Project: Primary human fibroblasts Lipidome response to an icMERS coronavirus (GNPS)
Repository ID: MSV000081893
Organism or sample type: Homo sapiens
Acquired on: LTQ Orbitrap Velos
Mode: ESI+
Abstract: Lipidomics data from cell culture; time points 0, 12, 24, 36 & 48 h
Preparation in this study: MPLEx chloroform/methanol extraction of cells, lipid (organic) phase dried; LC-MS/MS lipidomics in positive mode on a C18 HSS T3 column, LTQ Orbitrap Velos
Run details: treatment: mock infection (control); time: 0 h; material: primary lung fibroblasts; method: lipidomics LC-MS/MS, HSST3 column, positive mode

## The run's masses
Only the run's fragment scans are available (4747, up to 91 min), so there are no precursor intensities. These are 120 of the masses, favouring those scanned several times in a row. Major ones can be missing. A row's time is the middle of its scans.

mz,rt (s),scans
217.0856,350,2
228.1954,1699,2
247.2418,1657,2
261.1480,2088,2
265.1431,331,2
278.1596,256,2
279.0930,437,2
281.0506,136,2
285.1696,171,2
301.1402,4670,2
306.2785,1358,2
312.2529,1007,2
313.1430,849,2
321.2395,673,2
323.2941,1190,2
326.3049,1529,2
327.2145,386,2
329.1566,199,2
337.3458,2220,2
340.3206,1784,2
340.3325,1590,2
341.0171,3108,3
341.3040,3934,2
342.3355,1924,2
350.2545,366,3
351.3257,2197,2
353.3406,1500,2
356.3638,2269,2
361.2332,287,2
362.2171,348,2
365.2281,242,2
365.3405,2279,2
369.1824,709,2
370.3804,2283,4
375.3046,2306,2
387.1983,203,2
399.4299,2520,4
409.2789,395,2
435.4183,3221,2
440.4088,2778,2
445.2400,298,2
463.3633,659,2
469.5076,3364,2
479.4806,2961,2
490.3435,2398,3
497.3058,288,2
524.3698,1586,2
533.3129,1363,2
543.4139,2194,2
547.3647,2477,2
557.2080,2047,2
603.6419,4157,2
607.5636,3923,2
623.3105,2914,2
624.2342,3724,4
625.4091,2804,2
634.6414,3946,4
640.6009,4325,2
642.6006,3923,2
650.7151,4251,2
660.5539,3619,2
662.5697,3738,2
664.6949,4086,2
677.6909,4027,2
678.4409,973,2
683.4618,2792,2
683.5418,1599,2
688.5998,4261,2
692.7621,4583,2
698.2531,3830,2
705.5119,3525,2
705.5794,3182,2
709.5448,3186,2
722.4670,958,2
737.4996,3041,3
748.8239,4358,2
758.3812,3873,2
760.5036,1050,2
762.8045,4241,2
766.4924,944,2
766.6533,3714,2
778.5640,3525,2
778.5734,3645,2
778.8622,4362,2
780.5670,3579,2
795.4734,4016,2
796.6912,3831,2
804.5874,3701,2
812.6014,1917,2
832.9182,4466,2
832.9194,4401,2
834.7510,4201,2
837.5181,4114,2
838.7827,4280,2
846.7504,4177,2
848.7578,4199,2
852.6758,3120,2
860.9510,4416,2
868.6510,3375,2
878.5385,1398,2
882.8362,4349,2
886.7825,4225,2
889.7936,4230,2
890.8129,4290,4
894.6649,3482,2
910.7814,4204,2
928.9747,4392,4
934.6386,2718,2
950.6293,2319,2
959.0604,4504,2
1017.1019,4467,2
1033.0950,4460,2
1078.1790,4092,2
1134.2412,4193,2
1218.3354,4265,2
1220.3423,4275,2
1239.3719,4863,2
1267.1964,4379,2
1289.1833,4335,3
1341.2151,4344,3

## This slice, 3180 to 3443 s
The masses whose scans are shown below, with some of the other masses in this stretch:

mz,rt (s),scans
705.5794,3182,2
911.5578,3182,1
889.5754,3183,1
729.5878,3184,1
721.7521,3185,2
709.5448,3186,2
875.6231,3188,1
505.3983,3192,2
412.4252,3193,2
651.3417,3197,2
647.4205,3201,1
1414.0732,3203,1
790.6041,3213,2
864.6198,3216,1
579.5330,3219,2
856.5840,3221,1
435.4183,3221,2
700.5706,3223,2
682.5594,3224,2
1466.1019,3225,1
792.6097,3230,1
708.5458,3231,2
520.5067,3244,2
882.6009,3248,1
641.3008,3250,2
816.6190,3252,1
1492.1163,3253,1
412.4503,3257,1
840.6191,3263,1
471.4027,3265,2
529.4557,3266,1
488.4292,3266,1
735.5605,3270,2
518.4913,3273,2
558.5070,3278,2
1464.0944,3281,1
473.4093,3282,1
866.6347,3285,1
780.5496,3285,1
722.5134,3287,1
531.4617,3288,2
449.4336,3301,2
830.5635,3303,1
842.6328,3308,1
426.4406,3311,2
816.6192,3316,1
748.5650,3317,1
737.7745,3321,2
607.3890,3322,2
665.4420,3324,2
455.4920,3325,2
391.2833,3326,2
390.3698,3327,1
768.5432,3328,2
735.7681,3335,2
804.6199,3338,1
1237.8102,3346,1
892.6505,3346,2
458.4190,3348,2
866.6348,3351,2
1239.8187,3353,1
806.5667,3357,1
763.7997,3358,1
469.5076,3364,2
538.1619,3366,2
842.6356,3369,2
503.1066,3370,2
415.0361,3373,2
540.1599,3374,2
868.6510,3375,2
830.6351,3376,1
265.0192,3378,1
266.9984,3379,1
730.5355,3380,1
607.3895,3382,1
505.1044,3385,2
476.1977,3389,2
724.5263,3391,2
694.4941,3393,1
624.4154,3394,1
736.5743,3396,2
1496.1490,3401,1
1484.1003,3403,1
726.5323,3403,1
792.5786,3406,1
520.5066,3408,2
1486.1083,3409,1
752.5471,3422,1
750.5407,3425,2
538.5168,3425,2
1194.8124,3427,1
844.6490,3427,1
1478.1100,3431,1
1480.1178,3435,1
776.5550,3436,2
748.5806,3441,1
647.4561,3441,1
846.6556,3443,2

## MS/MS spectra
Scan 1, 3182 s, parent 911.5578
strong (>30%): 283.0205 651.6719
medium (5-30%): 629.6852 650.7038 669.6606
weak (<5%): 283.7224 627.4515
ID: Best ion formula, uncertain: C47H85NaO13P+. This scan alone may not settle the call. Some main peaks are unassigned, so the spectrum may be mixed.

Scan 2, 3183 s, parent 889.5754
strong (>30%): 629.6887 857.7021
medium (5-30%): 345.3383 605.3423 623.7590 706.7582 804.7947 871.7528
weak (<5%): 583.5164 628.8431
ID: Best ion formula, uncertain: C47H86O13P+. This scan alone may not settle the call. Some main peaks are unassigned, so the spectrum may be mixed.

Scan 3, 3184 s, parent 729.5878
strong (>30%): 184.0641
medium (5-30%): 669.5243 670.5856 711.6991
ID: Best ion formula, uncertain: C41H82N2O6P+.
Peak assignments:
- 669.5243 C39H74O6P+ (C2H8N2 lost)
- 670.5856 C40H81NO4P+ (CHNO2 lost)

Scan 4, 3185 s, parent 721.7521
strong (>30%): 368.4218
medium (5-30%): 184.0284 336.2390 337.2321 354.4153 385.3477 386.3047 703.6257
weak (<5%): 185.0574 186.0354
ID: Formula candidates: C47H97N2O2+, score 0.23.

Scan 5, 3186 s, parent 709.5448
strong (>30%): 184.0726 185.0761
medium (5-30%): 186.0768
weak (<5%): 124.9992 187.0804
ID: Probably PC 29:0, C37H74NO8P, as [M+NH4]+. This scan alone may not settle the call.
Peak assignments:
- 184.0726 C5H15NO4P+

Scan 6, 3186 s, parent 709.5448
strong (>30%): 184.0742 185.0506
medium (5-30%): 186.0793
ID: Probably PC 29:0, C37H74NO8P, as [M+NH4]+. This scan alone may not settle the call.

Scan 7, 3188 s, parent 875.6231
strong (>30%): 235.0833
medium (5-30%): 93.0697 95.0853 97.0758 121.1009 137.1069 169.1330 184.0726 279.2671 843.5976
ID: Low-mass fragments fit 137.1069 C8H13N2+, 121.1009 C9H13+, 97.0758 C5H9N2+, 95.0853 C7H11+, 93.0697 C7H9+.

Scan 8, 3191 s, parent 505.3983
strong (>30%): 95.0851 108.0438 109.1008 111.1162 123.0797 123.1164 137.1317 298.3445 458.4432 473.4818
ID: Low-mass fragments fit 137.1317 C10H17+, 123.1164 C9H15+, 111.1162 C8H15+, 109.1008 C8H13+, 95.0851 C7H11+.

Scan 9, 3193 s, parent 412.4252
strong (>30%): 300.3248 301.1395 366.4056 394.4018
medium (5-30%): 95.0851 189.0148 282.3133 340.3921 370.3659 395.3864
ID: Low-mass fragments fit 95.0851 C7H11+.

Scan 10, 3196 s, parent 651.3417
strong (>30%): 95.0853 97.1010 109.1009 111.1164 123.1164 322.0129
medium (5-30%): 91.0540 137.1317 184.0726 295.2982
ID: Low-mass fragments fit 137.1317 C10H17+, 123.1164 C9H15+, 111.1164 C8H15+, 109.1009 C8H13+, 97.1010 C7H13+, 95.0853 C7H11+, 91.0540 C7H7+.

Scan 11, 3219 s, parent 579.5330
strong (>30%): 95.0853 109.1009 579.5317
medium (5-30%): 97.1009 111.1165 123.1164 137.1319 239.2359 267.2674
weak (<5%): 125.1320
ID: Best ion formula, uncertain: C37H71O4+.
Peak assignments:
- 95.0853 C7H11+
- 97.1009 C7H13+
- 109.1009 C8H13+
- 111.1165 C8H15+
- 123.1164 C9H15+
- 125.1320 C9H17+
- 137.1319 C10H17+
- 239.2359 C16H31O+
- 267.2674 C18H35O+
- 579.5317 C37H71O4+ precursor

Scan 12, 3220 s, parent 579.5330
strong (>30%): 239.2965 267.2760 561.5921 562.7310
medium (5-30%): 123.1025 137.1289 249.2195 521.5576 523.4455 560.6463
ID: Composition C37H71O4+; not identified further. This scan alone may not settle the call.

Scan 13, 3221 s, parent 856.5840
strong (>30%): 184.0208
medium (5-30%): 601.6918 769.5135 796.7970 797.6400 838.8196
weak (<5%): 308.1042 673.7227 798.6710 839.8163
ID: Best ion formula, uncertain: C50H83NO8P+.

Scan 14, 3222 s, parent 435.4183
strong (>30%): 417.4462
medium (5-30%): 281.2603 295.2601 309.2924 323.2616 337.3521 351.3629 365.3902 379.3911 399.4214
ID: Composition C29H55O2+; not identified further. This scan alone may not settle the call. Some main peaks are unassigned, so the spectrum may be mixed.

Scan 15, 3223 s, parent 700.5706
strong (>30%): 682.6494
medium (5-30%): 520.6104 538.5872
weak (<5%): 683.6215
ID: Best ion formula, uncertain: C40H78NO8+. Some main peaks are unassigned, so the spectrum may be mixed.

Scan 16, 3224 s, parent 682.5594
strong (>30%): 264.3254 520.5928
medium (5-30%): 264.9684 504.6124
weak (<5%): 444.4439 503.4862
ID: Composition C40H76NO7+; not identified further. This scan alone may not settle the call. Some main peaks are unassigned, so the spectrum may be mixed.

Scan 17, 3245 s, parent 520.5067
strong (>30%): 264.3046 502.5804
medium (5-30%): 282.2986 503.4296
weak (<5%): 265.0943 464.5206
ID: Composition C34H66NO2+; not identified further. This scan alone may not settle the call. Some main peaks are unassigned, so the spectrum may be mixed.

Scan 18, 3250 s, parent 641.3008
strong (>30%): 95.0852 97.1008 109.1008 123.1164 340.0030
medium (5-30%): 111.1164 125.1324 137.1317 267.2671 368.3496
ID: Low-mass fragments fit 137.1317 C10H17+, 125.1324 C9H17+, 123.1164 C9H15+, 111.1164 C8H15+, 109.1008 C8H13+, 97.1008 C7H13+, 95.0852 C7H11+.

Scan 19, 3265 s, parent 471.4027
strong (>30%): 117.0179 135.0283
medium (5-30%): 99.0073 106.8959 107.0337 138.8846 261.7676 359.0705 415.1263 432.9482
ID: Best ion formula, uncertain: C28H55O5+. This scan alone may not settle the call.
Peak assignments:
- 99.0073 C4H3O3+
- 107.0337 C3H7O4+
- 117.0179 C4H5O4+
- 135.0283 C4H7O5+

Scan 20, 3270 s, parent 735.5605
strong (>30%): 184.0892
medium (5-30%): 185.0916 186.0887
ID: A weak lead: PE 34:1, C39H76NO8P, [M+NH4]+.
Peak assignments:
- 186.0887 C5H17NO4P+

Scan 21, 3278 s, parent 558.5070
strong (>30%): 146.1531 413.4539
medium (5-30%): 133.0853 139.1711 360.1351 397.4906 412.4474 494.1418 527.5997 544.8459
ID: Best ion formula, uncertain: C33H68NO5+.

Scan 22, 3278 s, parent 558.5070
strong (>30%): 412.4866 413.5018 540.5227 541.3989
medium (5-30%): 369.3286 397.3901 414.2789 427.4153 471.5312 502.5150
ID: Best ion formula, uncertain: C33H68NO5+. This scan alone may not settle the call.

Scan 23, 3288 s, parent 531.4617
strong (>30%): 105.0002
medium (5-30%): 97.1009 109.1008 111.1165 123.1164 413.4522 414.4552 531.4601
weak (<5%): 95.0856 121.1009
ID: Low-mass fragments fit 123.1164 C9H15+, 111.1165 C8H15+, 109.1008 C8H13+, 97.1009 C7H13+.

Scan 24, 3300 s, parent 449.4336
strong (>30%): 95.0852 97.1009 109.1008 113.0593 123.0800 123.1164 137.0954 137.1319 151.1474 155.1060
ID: Formula only (level 4): ion C30H57O2+; adduct uncertain.
Peak assignments:
- 95.0852 C7H11+
- 97.1009 C7H13+
- 109.1008 C8H13+
- 113.0593 C6H9O2+
- 123.0800 C8H11O+
- 123.1164 C9H15+
- 137.0954 C9H13O+
- 137.1319 C10H17+
- 151.1474 C11H19+
- 155.1060 C9H15O2+

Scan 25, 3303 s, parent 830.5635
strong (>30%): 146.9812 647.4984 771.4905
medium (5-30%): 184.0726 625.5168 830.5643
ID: Likely formula C46H82NO8P ([M+Na]+, ion C46H82NNaO8P+). Class: Glycerophospholipids.
Peak assignments:
- 146.9812 C2H5NaO4P+
- 771.4905 C43H73NaO8P+ (C3H9N lost)
- 830.5643 C46H82NNaO8P+ precursor

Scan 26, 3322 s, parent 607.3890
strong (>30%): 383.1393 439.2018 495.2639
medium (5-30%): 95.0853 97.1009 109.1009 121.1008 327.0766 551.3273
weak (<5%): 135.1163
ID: Likely formula C38H55O4P ([M+H]+, ion C38H56O4P+).
Candidates for C38H55O4P [M+H]+, with the chance of each:
- CC(C)(C)c1ccc(OP(=O)(Oc2ccc(C(C)(C)C)cc2C(C)(C)C)Oc2ccc(C(C)(C)C)cc2C(C)(C)C)cc1 (in silico) 0.15
- (2-tert-butylphenyl) bis(2,4-ditert-butylphenyl) phosphate, CC(C)(C)c1ccc(OP(=O)(Oc2ccccc2C(C)(C)C)Oc2ccc(C(C)(C)C)cc2C(C)(C)C)c(C(C)(C)C)c1 0.04
- none of these 0.81
Peak assignments:
- 95.0853 C7H11+
- 97.1009 C7H13+
- 109.1009 C8H13+
- 121.1008 C9H13+
- 135.1163 C10H15+
- 327.0766 C18H16O4P+
- 383.1393 C22H24O4P+
- 439.2018 C26H32O4P+ (C12H24 lost)
- 495.2639 C30H40O4P+ (C8H16 lost)
- 551.3273 C34H48O4P+ (C4H8 lost)

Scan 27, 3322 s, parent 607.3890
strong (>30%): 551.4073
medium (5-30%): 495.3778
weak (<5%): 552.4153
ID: Best ion formula, uncertain: C38H56O4P+. This scan alone may not settle the call.

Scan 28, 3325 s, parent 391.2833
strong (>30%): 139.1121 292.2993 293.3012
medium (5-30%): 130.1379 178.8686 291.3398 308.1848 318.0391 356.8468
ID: Likely formula C24H38O4 ([M+H]+, ion C24H39O4+).

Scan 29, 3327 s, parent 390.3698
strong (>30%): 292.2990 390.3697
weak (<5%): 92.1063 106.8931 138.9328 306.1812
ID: Formula candidates: C26H48NO+, score 0.24.

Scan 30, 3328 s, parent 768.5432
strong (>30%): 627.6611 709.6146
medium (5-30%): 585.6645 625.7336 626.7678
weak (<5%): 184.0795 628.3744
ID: Best ion formula, uncertain: C41H80NNaO8P+. This scan alone may not settle the call. Some main peaks are unassigned, so the spectrum may be mixed.

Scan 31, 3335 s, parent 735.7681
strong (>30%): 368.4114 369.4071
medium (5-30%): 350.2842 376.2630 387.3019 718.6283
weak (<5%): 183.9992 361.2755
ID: Formula candidates: C48H99N2O2+, score 0.32.

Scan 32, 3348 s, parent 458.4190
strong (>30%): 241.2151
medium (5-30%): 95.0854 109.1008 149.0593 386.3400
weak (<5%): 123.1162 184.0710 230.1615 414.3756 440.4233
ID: Likely formula C27H52O4 ([M+NH4]+, ion C27H56NO4+). Class: Fatty Acyls.
Peak assignments:
- 95.0854 C7H11+
- 109.1008 C8H13+
- 241.2151 C15H29O2+

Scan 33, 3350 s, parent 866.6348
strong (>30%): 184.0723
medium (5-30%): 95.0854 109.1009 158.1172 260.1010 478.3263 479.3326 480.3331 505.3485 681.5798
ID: Low-mass fragments fit 109.1009 C8H13+, 95.0854 C7H11+.

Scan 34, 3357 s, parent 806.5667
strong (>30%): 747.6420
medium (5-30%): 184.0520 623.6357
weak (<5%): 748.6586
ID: Best ion formula, uncertain: C46H81NO8P+. Some main peaks are unassigned, so the spectrum may be mixed.

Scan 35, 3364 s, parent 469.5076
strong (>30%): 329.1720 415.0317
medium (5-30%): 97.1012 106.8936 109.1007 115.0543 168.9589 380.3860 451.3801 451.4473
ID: Best ion formula, uncertain: C30H65N2O+. This scan alone may not settle the call.

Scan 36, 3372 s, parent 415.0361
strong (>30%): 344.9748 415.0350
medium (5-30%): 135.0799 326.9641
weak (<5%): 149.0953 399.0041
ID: Likely inorganic or metal-containing ion. This scan alone may not settle the call.

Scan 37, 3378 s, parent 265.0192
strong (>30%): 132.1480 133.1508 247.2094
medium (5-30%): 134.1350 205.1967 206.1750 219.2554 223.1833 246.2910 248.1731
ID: Unknown.

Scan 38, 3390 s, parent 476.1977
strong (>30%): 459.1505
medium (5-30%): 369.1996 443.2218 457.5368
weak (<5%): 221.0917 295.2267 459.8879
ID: Likely siloxane background ion. This scan alone may not settle the call.

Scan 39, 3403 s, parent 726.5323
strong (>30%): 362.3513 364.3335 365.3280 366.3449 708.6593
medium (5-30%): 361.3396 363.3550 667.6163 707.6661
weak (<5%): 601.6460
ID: Best ion formula, uncertain: C41H75NO7P+. What was isolated is the M+2 isotope of that ion.

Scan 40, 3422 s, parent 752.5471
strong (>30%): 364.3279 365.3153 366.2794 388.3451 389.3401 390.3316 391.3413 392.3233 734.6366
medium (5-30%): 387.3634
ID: Best ion formula, uncertain: C43H77NO7P+. What was isolated is the M+2 isotope of that ion.

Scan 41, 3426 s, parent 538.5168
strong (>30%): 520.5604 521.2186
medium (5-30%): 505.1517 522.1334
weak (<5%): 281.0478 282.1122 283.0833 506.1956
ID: Best ion formula, uncertain: C34H68NO3+. This scan alone may not settle the call. Some main peaks are unassigned, so the spectrum may be mixed.

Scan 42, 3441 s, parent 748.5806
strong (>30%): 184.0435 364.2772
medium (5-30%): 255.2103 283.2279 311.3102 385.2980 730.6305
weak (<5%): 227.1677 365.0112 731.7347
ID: Best ion formula, uncertain: C41H83NO8P+. Class: Glycerophospholipids. This scan alone may not settle the call.
Peak assignments:
- 255.2103 C19H27+

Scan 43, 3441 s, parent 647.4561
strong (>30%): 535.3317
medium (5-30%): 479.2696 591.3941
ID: Likely Irgafos 168, CC(C)(C)c1ccc(OP(Oc2ccc(C(C)(C)C)cc2C(C)(C)C)Oc2ccc(C(C)(C)C)cc2C(C)(C)C)c(C(C)(C)C)c1 or a close isomer (C42H63O3P, [M+H]+). Class: Benzene and substituted derivatives.
Candidates for C42H63O3P [M+H]+, with the chance of each:
- Irgafos 168, CC(C)(C)c1ccc(OP(Oc2ccc(C(C)(C)C)cc2C(C)(C)C)Oc2ccc(C(C)(C)C)cc2C(C)(C)C)c(C(C)(C)C)c1 0.41
- none of these 0.59
Peak assignments:
- 479.2696 C30H40O3P+ (C12H24 lost)
- 535.3317 C34H48O3P+ (C8H16 lost)
- 591.3941 C38H56O3P+ (C4H8 lost)

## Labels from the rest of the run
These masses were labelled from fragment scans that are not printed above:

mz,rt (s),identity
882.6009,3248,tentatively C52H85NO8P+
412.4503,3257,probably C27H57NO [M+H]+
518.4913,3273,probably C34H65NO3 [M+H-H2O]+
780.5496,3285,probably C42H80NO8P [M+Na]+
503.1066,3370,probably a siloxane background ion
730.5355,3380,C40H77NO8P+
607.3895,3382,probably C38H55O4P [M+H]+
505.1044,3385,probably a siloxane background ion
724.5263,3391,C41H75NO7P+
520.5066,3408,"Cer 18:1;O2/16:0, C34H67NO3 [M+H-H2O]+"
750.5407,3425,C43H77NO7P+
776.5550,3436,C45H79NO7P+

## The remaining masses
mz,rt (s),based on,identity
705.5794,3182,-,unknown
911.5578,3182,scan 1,tentatively C47H85NaO13P+ (the spectrum may be mixed)
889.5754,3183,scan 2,tentatively C47H86O13P+ (the spectrum may be mixed)
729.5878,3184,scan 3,tentatively C41H82N2O6P+
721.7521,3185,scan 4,unknown
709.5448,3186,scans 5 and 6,"likely PC 29:0, C37H74NO8P [M+NH4]+"
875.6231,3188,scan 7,unknown
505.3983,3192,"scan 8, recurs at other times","unknown (perhaps background, or a peak's tail)"
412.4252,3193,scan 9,unknown
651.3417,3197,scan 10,unknown
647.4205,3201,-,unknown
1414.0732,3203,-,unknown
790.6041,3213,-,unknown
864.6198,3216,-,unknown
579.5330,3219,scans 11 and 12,tentatively C37H71O4+
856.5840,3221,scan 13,tentatively C50H83NO8P+
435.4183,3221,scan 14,probably C29H55O2+ (the spectrum may be mixed)
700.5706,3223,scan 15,tentatively C40H78NO8+ (the spectrum may be mixed)
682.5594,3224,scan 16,probably C40H76NO7+ (the spectrum may be mixed)
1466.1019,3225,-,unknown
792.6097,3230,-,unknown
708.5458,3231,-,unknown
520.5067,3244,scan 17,probably C34H66NO2+ (the spectrum may be mixed)
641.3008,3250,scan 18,unknown
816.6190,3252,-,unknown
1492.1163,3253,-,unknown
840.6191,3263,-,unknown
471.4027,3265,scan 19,tentatively C28H55O5+
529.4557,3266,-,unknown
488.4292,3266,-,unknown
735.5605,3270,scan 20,"tentatively PE 34:1, C39H76NO8P [M+NH4]+"
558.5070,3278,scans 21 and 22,tentatively C33H68NO5+
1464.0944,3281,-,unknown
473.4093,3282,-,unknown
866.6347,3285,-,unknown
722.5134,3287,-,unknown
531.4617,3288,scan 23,unknown
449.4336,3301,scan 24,C30H57O2+
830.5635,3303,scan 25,probably C46H82NO8P [M+Na]+
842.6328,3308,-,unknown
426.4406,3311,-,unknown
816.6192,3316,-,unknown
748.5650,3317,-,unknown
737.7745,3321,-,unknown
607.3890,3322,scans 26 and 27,probably C38H55O4P [M+H]+
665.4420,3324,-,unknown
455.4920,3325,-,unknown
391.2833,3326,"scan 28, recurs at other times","probably C24H38O4 [M+H]+ (perhaps background, or a peak's tail)"
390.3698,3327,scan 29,unknown
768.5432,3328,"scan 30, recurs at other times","tentatively C41H80NNaO8P+ (the spectrum may be mixed) (perhaps background, or a peak's tail)"
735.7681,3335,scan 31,unknown
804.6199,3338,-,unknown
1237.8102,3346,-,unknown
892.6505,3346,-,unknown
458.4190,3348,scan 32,probably C27H52O4 [M+NH4]+
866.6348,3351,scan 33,unknown
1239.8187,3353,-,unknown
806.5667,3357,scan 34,tentatively C46H81NO8P+ (the spectrum may be mixed)
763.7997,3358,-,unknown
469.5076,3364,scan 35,tentatively C30H65N2O+
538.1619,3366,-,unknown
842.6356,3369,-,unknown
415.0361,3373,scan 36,probably an inorganic or metal-containing ion
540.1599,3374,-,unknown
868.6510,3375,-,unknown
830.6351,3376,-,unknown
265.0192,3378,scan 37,unknown
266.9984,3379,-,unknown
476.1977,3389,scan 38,probably a siloxane background ion
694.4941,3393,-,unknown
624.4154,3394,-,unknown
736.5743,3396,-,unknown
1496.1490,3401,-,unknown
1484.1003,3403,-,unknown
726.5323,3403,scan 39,perhaps an isotope peak of C41H75NO7P+
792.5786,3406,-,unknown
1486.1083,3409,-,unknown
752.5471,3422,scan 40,perhaps an isotope peak of C43H77NO7P+
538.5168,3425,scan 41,tentatively C34H68NO3+ (the spectrum may be mixed)
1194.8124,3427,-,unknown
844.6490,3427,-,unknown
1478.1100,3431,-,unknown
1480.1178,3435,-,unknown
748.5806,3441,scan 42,tentatively C41H83NO8P+
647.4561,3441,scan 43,"likely Irgafos 168 or an isomer, C42H63O3P [M+H]+, usually a lab contaminant"
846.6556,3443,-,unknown